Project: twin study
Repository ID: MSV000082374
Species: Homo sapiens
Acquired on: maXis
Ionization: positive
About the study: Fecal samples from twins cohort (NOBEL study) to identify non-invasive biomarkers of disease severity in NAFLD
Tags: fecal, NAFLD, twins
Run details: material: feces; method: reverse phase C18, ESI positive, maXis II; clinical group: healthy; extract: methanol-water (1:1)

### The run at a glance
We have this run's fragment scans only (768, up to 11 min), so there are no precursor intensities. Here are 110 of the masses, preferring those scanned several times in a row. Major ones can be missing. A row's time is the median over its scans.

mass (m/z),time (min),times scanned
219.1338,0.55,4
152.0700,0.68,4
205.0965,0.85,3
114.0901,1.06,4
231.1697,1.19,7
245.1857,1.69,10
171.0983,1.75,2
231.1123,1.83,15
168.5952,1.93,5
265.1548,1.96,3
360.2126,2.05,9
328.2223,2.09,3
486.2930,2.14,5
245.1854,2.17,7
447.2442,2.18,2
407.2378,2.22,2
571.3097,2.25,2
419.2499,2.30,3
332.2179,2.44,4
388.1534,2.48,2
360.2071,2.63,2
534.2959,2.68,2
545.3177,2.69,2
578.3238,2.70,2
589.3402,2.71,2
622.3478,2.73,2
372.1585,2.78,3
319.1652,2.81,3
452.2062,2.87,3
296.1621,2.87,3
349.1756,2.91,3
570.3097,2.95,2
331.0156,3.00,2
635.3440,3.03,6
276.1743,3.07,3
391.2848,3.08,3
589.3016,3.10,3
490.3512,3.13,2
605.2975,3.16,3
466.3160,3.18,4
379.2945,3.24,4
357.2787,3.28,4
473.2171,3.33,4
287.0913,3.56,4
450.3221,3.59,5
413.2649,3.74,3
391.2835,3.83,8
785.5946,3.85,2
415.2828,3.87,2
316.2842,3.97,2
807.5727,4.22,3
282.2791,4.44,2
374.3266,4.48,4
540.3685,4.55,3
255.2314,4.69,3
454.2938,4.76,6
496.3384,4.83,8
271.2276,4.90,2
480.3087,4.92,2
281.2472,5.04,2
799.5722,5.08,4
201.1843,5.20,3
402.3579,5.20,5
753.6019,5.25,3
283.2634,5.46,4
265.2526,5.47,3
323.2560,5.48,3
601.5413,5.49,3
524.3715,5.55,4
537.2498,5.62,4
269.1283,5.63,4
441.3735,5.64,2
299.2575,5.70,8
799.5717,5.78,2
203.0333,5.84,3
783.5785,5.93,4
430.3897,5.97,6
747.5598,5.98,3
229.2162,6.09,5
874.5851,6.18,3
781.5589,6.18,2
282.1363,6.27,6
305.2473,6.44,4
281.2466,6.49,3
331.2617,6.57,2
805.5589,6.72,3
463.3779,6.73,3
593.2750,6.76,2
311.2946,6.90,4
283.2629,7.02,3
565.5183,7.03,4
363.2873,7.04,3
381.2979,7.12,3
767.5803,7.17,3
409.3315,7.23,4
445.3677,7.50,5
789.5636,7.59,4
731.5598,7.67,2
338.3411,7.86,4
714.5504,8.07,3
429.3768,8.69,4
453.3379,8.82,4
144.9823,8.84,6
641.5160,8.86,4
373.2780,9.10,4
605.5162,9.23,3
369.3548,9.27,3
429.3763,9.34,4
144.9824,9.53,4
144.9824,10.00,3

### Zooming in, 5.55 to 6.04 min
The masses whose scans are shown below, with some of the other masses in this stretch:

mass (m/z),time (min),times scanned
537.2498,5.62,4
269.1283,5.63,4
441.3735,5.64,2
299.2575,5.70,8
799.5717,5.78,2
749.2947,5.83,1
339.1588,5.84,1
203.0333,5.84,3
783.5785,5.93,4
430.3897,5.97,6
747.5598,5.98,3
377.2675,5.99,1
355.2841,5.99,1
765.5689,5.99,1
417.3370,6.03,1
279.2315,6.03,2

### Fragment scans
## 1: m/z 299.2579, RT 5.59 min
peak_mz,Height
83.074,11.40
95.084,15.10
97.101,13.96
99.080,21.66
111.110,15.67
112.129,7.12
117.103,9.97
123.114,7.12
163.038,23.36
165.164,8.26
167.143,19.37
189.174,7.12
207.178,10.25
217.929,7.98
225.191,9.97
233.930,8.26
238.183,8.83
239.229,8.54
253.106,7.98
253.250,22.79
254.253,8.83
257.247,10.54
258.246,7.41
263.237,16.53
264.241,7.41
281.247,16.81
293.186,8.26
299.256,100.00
Ion formula C18H35O3+; adduct and structure open.

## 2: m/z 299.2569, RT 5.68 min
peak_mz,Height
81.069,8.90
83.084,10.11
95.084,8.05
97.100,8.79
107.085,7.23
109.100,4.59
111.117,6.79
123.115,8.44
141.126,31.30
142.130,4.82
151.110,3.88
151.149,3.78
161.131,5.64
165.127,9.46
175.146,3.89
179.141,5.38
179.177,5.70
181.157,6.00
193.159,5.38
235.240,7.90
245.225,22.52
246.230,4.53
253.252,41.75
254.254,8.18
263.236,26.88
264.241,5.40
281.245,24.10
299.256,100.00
Ion formula C18H35O3+; adduct and structure open. Estimated probability 1.00. Class: Fatty Acyls.
Assigned peaks: 299.256: C18H35O3+ (precursor); 281.245: C18H33O2+ (H2O lost); 263.236: C18H31O+ (2 H2O lost); 253.252: C17H33O+ (CH2O2 lost); 245.225: C18H29+ (3 H2O lost); 235.240: C17H31+ (CH2O2 + H2O lost); 181.157: C12H21O+; 179.177: C13H23+; 161.131: C12H17+; 151.110: C10H15O+; 141.126: C9H17O+; 123.115: C9H15+; 111.117: C8H15+; 109.100: C8H13+; 107.085: C8H11+; 97.100: C7H13+; 95.084: C7H11+; 83.084: C6H11+; 81.069: C6H9+

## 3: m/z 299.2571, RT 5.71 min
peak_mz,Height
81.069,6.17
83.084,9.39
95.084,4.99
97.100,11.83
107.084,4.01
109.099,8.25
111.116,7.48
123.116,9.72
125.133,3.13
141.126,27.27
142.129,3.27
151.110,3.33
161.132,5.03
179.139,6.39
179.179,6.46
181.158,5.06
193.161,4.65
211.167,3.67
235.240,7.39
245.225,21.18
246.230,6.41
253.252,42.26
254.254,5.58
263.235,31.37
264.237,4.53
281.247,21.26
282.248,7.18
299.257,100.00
Ion formula C18H35O3+; adduct and structure open. Estimated probability 1.00. Class: Fatty Acyls.
Assigned peaks: 299.257: C18H35O3+ (precursor); 281.247: C18H33O2+ (H2O lost); 263.235: C18H31O+ (2 H2O lost); 253.252: C17H33O+ (CH2O2 lost); 245.225: C18H29+ (3 H2O lost); 235.240: C17H31+ (CH2O2 + H2O lost); 211.167: C13H23O2+ (C5H12O lost); 181.158: C12H21O+; 179.179: C13H23+; 161.132: C12H17+; 151.110: C10H15O+; 141.126: C9H17O+; 123.116: C9H15+; 111.116: C8H15+; 107.084: C8H11+; 97.100: C7H13+; 95.084: C7H11+; 83.084: C6H11+; 81.069: C6H9+

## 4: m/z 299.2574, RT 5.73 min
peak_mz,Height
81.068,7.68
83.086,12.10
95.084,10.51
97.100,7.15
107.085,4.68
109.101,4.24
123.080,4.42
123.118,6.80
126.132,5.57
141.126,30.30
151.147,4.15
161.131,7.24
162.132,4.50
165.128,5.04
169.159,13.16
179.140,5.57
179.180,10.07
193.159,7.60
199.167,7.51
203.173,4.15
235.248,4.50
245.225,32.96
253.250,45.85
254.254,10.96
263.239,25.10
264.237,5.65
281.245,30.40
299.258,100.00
Ion C18H35O3+, likely [M+H]+ of C18H34O3; structure open. Estimated probability 1.00. Class: Fatty Acyls.
Structure candidates for C18H34O3 [M+H]+, most likely first: 10-Oxooctadecanoic acid, CCCCCCCCC(=O)CCCCCCCCC(=O)O: 0.28; FA 18:1+1O, CCCCCCCCC1OC1CCCCCCCC(=O)O: 0.05; 8-oxo-octadecanoic acid, CCCCCCCCCCC(=O)CCCCCCC(=O)O: 0.04; other: 0.63
Assigned peaks: 299.258: C18H35O3+ (precursor); 281.245: C18H33O2+ (H2O lost); 253.250: C17H33O+ (CH2O2 lost); 245.225: C18H29+ (3 H2O lost); 199.167: C12H23O2+; 161.131: C12H17+; 151.147: C11H19+; 141.126: C9H17O+; 123.080: C8H11O+; 109.101: C8H13+; 107.085: C8H11+; 97.100: C7H13+; 95.084: C7H11+; 83.086: C6H11+; 81.068: C6H9+

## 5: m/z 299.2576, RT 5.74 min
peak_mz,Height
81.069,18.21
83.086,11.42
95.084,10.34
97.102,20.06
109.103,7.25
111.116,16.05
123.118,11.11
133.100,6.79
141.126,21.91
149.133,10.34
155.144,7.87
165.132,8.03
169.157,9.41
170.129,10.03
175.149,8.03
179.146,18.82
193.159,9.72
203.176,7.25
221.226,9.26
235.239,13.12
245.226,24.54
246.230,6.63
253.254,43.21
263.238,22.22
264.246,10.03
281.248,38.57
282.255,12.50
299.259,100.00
Ion formula C18H35O3+; adduct and structure open.

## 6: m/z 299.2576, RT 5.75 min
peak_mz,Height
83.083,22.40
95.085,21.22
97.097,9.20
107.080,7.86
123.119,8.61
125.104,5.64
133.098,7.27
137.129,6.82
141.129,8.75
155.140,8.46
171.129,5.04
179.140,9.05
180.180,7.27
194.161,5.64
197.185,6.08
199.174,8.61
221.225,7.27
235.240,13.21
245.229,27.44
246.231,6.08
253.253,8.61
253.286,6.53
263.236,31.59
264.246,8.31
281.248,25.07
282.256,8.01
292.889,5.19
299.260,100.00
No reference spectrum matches. No confident formula. Losses from the precursor: 2 H2O to 263.236, CH2O2 + H2O to 235.240. Fragments with one fitting formula: 95.085 C7H11+.

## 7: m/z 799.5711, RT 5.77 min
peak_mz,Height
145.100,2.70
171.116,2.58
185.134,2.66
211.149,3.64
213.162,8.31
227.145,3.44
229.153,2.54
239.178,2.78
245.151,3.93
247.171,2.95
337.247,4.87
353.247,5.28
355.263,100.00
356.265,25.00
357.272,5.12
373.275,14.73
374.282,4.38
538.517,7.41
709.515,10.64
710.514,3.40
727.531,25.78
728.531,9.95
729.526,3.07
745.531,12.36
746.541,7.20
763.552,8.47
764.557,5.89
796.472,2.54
Tentatively CC(CCC(=O)OC1CCC2(C)C(C1)CC(O)C1C2CC(O)C2(C)C(C(C)CCC(=O)O)CCC12)C1CCC2C3C(O)CC4CC(O)CCC4(C)C3CC(O)C12C or a related isomer (C48H78O9, [M+H]+). Estimated probability 0.52.
Structure candidates for C48H78O9 [M+H]+, most likely first: CC(CCC(=O)OC1CCC2(C)C(C1)CC(O)C1C2CC(O)C2(C)C(C(C)CCC(=O)O)CCC12)C1CCC2C3C(O)CC4CC(O)CCC4(C)C3CC(O)C12C: 0.29; CC(CCC(=O)OC(=O)CCC(C)C1CCC2C3C(O)CC4CC(O)CCC4(C)C3CC(O)C12C)C1CCC2C3C(O)CC4CC(O)CCC4(C)C3CC(O)C12C: 0.07; other: 0.64
Assigned peaks: 763.552: C48H75O7+ (2 H2O lost); 745.531: C48H73O6+ (3 H2O lost); 727.531: C48H71O5+; 355.263: C24H35O2+; 353.247: C24H33O2+; 213.162: C16H21+

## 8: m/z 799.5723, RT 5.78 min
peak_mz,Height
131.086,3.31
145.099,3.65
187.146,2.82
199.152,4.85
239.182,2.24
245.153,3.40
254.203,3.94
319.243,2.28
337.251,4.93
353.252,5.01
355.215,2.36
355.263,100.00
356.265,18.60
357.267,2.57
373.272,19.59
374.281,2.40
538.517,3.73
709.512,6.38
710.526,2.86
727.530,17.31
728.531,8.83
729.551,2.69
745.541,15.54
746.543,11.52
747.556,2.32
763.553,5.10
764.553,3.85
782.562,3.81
Tentatively CC(CCC(=O)OC1CCC2(C)C(C1)CC(O)C1C2CC(O)C2(C)C(C(C)CCC(=O)O)CCC12)C1CCC2C3C(O)CC4CC(O)CCC4(C)C3CC(O)C12C or a related isomer (C48H78O9, [M+H]+). Estimated probability 0.52.
Structure candidates for C48H78O9 [M+H]+, most likely first: CC(CCC(=O)OC1CCC2(C)C(C1)CC(O)C1C2CC(O)C2(C)C(C(C)CCC(=O)O)CCC12)C1CCC2C3C(O)CC4CC(O)CCC4(C)C3CC(O)C12C: 0.29; CC(CCC(=O)OC(=O)CCC(C)C1CCC2C3C(O)CC4CC(O)CCC4(C)C3CC(O)C12C)C1CCC2C3C(O)CC4CC(O)CCC4(C)C3CC(O)C12C: 0.07; other: 0.64
Assigned peaks: 763.553: C48H75O7+ (2 H2O lost); 745.541: C48H73O6+ (3 H2O lost); 727.530: C48H71O5+; 709.512: C48H69O4+; 373.272: C24H37O3+; 355.263: C24H35O2+; 353.252: C17H37O7+; 337.251: C24H33O+

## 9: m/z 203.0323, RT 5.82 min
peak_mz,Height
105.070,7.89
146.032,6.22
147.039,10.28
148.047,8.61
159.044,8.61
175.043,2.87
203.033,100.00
Tentative composition C11H7O4+.

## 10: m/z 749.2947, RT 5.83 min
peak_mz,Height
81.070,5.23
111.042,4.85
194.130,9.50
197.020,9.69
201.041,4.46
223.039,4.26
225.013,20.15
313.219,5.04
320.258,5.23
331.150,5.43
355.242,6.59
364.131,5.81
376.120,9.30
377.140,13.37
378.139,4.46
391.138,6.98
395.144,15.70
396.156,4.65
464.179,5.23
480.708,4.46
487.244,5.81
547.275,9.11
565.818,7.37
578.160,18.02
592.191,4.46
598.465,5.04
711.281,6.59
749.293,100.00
Tentative composition C42H46NaO11+. This scan alone may not settle the call. Estimated probability 0.71.
Structure candidates for C42H46O11 [M+Na]+, most likely first: Paradisin A, CC(=CCOc1c2ccoc2cc2oc(=O)ccc12)CCC(OC(C)(C)C(O)CCC(C)=CCOc1c2ccoc2cc2oc(=O)ccc12)C(C)(C)O: 0.24; CC(=CCOc1c2c(cc3occc13)OC1(C=C2)OC(CCC(C)=CCOc2c3ccoc3cc3oc(=O)ccc23)C(C)(C)O1)CCC(O)C(C)(C)O: 0.15; other: 0.61
Assigned peaks: 749.293: C42H46NaO11+ (precursor); 711.281: C41H43O11+ (CH3Na lost); 547.275: C35H40NaO4+; 391.138: C20H23O8+; 225.013: C11H6NaO4+; 197.020: C10H6NaO3+; 81.070: C6H9+

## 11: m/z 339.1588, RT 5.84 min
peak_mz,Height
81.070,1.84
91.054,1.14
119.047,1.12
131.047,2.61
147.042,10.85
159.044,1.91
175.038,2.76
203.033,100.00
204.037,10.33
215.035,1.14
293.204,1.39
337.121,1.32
Likely Bergamottin, CC(C)=CCCC(C)=CCOc1c2ccoc2cc2oc(=O)ccc12 (C21H22O4, [M+H]+). Estimated probability 0.72.
Structure candidates for C21H22O4 [M+H]+, most likely first: Bergamottin, CC(C)=CCCC(C)=CCOc1c2ccoc2cc2oc(=O)ccc12: 0.72; other: 0.28
Assigned peaks: 203.033: C11H7O4+ (piece *Oc1c2ccoc2cc2oc(=O)ccc12); 147.042: C9H7O2+

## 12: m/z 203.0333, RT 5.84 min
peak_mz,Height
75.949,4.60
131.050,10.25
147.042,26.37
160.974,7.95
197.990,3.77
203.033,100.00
Ion C11H7O4+, likely [M+H]+ of C11H6O4; structure open.

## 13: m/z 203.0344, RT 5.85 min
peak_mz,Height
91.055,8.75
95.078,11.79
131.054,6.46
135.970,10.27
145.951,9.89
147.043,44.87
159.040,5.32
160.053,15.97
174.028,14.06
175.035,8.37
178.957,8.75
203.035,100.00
Ion C11H7O4+, likely [M+H]+ of C11H6O4; structure open.

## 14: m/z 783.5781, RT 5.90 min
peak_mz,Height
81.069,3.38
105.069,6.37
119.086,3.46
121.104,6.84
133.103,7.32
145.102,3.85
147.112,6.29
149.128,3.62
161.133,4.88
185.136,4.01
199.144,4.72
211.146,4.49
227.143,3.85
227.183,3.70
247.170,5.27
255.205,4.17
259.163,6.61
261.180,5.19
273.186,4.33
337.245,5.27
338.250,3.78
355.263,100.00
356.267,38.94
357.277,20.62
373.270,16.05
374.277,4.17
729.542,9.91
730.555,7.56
Tentatively CC(CCC(=O)O)C1CCC2C3C(O)CC4CC(OC(=O)CCC(C)C5CCC6C7C(O)CC8CC(O)CCC8(C)C7CC(O)C56C)CCC4(C)C3CCC12C or a related isomer (C48H78O8, [M+H]+). Estimated probability 0.50.
Structure candidates for C48H78O8 [M+H]+, most likely first: CC(CCC(=O)O)C1CCC2C3C(O)CC4CC(OC(=O)CCC(C)C5CCC6C7C(O)CC8CC(O)CCC8(C)C7CC(O)C56C)CCC4(C)C3CCC12C: 0.23; CC(CCC(=O)OC1CCC2(C)C(C1)CC(O)C1C2CC(O)C2(C)C(C(C)CCC(=O)O)CCC12)C1CCC2C3CCC4CC(O)CCC4(C)C3CC(O)C12C: 0.12; CC(CCC(=O)OC1CCC2(C)C(C1)CC(O)C1C2CC(O)C2(C)C(C(C)CCC(=O)O)CCC12)C1CCC2C3C(O)CC4CC(O)CCC4(C)C3CCC12C: 0.07; other: 0.58
Assigned peaks: 729.542: C48H73O5+ (3 H2O lost); 373.270: C24H37O3+; 357.277: C24H37O2+; 355.263: C24H35O2+; 247.170: C16H23O2+; 211.146: C16H19+; 105.069: C8H9+

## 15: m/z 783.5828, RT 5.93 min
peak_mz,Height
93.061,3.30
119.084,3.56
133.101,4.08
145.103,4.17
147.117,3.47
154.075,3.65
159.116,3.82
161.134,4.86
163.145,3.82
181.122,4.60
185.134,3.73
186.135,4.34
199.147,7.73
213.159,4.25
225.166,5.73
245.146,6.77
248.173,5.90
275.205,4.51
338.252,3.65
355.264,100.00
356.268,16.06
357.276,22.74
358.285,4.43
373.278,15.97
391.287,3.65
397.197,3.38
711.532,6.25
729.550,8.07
Tentative composition C48H79O8+. Estimated probability 0.63.
Structure candidates for C48H78O8 [M+H]+, most likely first: CC(CCC(=O)O)C1CCC2C3C(O)CC4CC(OC(=O)CCC(C)C5CCC6C7C(O)CC8CC(O)CCC8(C)C7CC(O)C56C)CCC4(C)C3CCC12C: 0.25; CC(CCC(=O)OC(=O)CCC(C)C1CCC2C3C(O)CC4CC(O)CCC4(C)C3CC(O)C12C)C1CCC2C3C(O)CC4CC(O)CCC4(C)C3CCC12C: 0.16; CC(CCC(=O)OC1CCC2(C)C(C1)CC(O)C1C2CC(O)C2(C)C(C(C)CCC(=O)O)CCC12)C1CCC2C3C(O)CC4CC(O)CCC4(C)C3CCC12C: 0.12; CC(CCC(=O)OC1CCC2(C)C(C1)CC(O)C1C2CC(O)C2(C)C(C(C)CCC(=O)O)CCC12)C1CCC2C3CCC4CC(O)CCC4(C)C3CC(O)C12C: 0.05; other: 0.42
Assigned peaks: 711.532: C48H71O4+; 357.276: C24H37O2+; 355.264: C24H35O2+; 199.147: C15H19+; 181.122: C11H17O2+; 133.101: C10H13+

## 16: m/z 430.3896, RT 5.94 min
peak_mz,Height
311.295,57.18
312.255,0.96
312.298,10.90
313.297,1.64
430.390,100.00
Tentatively bis(2-hydroxyethyl)-methyl-(2-octadecanoyloxyethyl)azanium, CCCCCCCCCCCCCCCCCC(=O)OCC[N+](C)(CCO)CCO or a related isomer (C25H52NO4, [M]+). Estimated probability 0.62.
Assigned peaks: 430.390: C25H52NO4+ (precursor); 311.295: C20H39O2+

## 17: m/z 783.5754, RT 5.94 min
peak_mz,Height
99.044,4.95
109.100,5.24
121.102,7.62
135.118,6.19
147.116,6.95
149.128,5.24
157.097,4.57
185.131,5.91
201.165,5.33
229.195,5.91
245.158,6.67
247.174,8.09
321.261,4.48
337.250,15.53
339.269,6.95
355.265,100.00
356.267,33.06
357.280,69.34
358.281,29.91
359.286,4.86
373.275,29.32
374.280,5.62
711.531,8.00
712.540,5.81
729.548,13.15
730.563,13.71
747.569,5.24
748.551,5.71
Tentative composition C48H79O8+. This scan alone may not settle the call.

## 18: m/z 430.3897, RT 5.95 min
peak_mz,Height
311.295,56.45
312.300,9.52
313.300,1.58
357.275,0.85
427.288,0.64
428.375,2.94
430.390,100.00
Tentatively bis(2-hydroxyethyl)-methyl-(2-octadecanoyloxyethyl)azanium, CCCCCCCCCCCCCCCCCC(=O)OCC[N+](C)(CCO)CCO or a related isomer (C25H52NO4, [M]+). Estimated probability 0.62.
Assigned peaks: 430.390: C25H52NO4+ (precursor); 311.295: C20H39O2+

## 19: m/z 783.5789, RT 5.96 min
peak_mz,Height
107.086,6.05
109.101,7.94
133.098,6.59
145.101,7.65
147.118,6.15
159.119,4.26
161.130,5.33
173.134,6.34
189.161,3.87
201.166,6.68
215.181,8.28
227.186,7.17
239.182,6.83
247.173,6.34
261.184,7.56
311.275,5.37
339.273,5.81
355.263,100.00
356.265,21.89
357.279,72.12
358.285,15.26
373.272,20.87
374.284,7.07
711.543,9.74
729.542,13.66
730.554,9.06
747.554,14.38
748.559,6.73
Tentatively CC(CCC(=O)O)C1CCC2C3C(O)CC4CC(OC(=O)CCC(C)C5CCC6C7C(O)CC8CC(O)CCC8(C)C7CC(O)C56C)CCC4(C)C3CCC12C or a related isomer (C48H78O8, [M+H]+). Estimated probability 0.51.
Structure candidates for C48H78O8 [M+H]+, most likely first: CC(CCC(=O)O)C1CCC2C3C(O)CC4CC(OC(=O)CCC(C)C5CCC6C7C(O)CC8CC(O)CCC8(C)C7CC(O)C56C)CCC4(C)C3CCC12C: 0.23; CC(CCC(=O)OC1CCC2(C)C(C1)CC(O)C1C2CC(O)C2(C)C(C(C)CCC(=O)O)CCC12)C1CCC2C3CCC4CC(O)CCC4(C)C3CC(O)C12C: 0.12; CC(CCC(=O)OC1CCC2(C)C(C1)CC(O)C1C2CC(O)C2(C)C(C(C)CCC(=O)O)CCC12)C1CCC2C3C(O)CC4CC(O)CCC4(C)C3CCC12C: 0.07; other: 0.58
Assigned peaks: 747.554: C48H75O6+ (2 H2O lost); 729.542: C48H73O5+ (3 H2O lost); 373.272: C24H37O3+; 357.279: C24H37O2+; 355.263: C24H35O2+; 261.184: C17H25O2+; 145.101: C11H13+; 109.101: C8H13+; 107.086: C8H11+

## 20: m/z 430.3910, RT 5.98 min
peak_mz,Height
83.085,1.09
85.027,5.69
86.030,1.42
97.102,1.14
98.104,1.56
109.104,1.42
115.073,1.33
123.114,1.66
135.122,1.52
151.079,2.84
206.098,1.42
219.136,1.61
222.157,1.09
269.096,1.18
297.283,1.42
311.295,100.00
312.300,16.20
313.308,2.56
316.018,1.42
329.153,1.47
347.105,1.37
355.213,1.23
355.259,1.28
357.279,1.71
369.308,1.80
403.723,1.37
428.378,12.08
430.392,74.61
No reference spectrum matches. Formula candidates: C25H52NO4+ 0.34.

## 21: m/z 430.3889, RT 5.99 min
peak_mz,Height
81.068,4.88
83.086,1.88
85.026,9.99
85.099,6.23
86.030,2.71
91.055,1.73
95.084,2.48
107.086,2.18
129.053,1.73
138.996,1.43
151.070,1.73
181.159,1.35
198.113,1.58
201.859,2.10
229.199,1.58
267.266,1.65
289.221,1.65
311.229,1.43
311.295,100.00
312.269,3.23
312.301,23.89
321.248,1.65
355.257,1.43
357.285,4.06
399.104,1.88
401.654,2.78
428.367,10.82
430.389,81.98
Tentative composition C25H52NO4+. Estimated probability 0.69.
Structure candidates for C25H52NO4 [M]+, most likely first: bis(2-hydroxyethyl)-methyl-(2-octadecanoyloxyethyl)azanium, CCCCCCCCCCCCCCCCCC(=O)OCC[N+](C)(CCO)CCO: 0.21; other: 0.79
Assigned peaks: 430.389: C25H52NO4+ (precursor); 311.295: C20H39O2+; 85.099: C6H13+; 81.068: C6H9+

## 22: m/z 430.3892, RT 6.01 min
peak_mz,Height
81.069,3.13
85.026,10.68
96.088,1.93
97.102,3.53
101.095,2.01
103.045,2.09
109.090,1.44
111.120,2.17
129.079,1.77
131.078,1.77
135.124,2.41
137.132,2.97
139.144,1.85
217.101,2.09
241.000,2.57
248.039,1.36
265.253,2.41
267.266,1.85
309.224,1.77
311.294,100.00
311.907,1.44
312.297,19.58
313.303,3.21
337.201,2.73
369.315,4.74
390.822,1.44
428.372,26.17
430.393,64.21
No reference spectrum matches. Formula candidates: C25H52NO4+ 0.53.

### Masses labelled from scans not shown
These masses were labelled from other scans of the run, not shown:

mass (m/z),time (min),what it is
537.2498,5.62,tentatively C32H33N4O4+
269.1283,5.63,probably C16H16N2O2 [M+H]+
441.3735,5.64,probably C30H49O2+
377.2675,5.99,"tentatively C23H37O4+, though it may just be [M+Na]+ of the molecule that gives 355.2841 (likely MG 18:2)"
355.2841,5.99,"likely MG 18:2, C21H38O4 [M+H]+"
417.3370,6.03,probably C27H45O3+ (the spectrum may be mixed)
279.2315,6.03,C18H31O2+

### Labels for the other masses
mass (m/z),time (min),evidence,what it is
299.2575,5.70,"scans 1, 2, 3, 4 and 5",probably C18H34O3 [M+H]+
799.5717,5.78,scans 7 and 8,"tentatively CC(CCC(=O)OC1CCC2(C)C(C1)CC(O)C1C2CC(O)C2(C)C(C(C)CCC(=O)O)CCC12)C1CCC2C3C(O)CC4CC(O)CCC4(C)C3CC(O)C12C or an isomer, C48H78O9 [M+H]+"
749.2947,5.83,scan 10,tentatively C42H46NaO11+
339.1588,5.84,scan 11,"likely Bergamottin, C21H22O4 [M+H]+"
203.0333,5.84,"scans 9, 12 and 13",probably C11H6O4 [M+H]+
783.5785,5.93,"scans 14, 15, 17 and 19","tentatively CC(CCC(=O)O)C1CCC2C3C(O)CC4CC(OC(=O)CCC(C)C5CCC6C7C(O)CC8CC(O)CCC8(C)C7CC(O)C56C)CCC4(C)C3CCC12C or an isomer, C48H78O8 [M+H]+"
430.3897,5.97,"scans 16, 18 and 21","tentatively bis(2-hydroxyethyl)-methyl-(2-octadecanoyloxyethyl)azanium or an isomer, C25H52NO4 [M]+, usually a lab contaminant"
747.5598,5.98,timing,probably [M+H-2H2O]+ of the molecule that gives 783.5785 (C48H78O8)
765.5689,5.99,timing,probably [M+H-H2O]+ of the molecule that gives 783.5785 (C48H78O8)

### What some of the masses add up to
- At 5.93 min, 3 masses probably come from one molecule, tentatively CC(CCC(=O)O)C1CCC2C3C(O)CC4CC(OC(=O)CCC(C)C5CCC6C7C(O)CC8CC(O)CCC8(C)C7CC(O)C56C)CCC4(C)C3CCC12C or an isomer (C48H78O8): 783.5785 [M+H]+, 765.5689 [M+H-H2O]+ and 747.5598 [M+H-2H2O]+.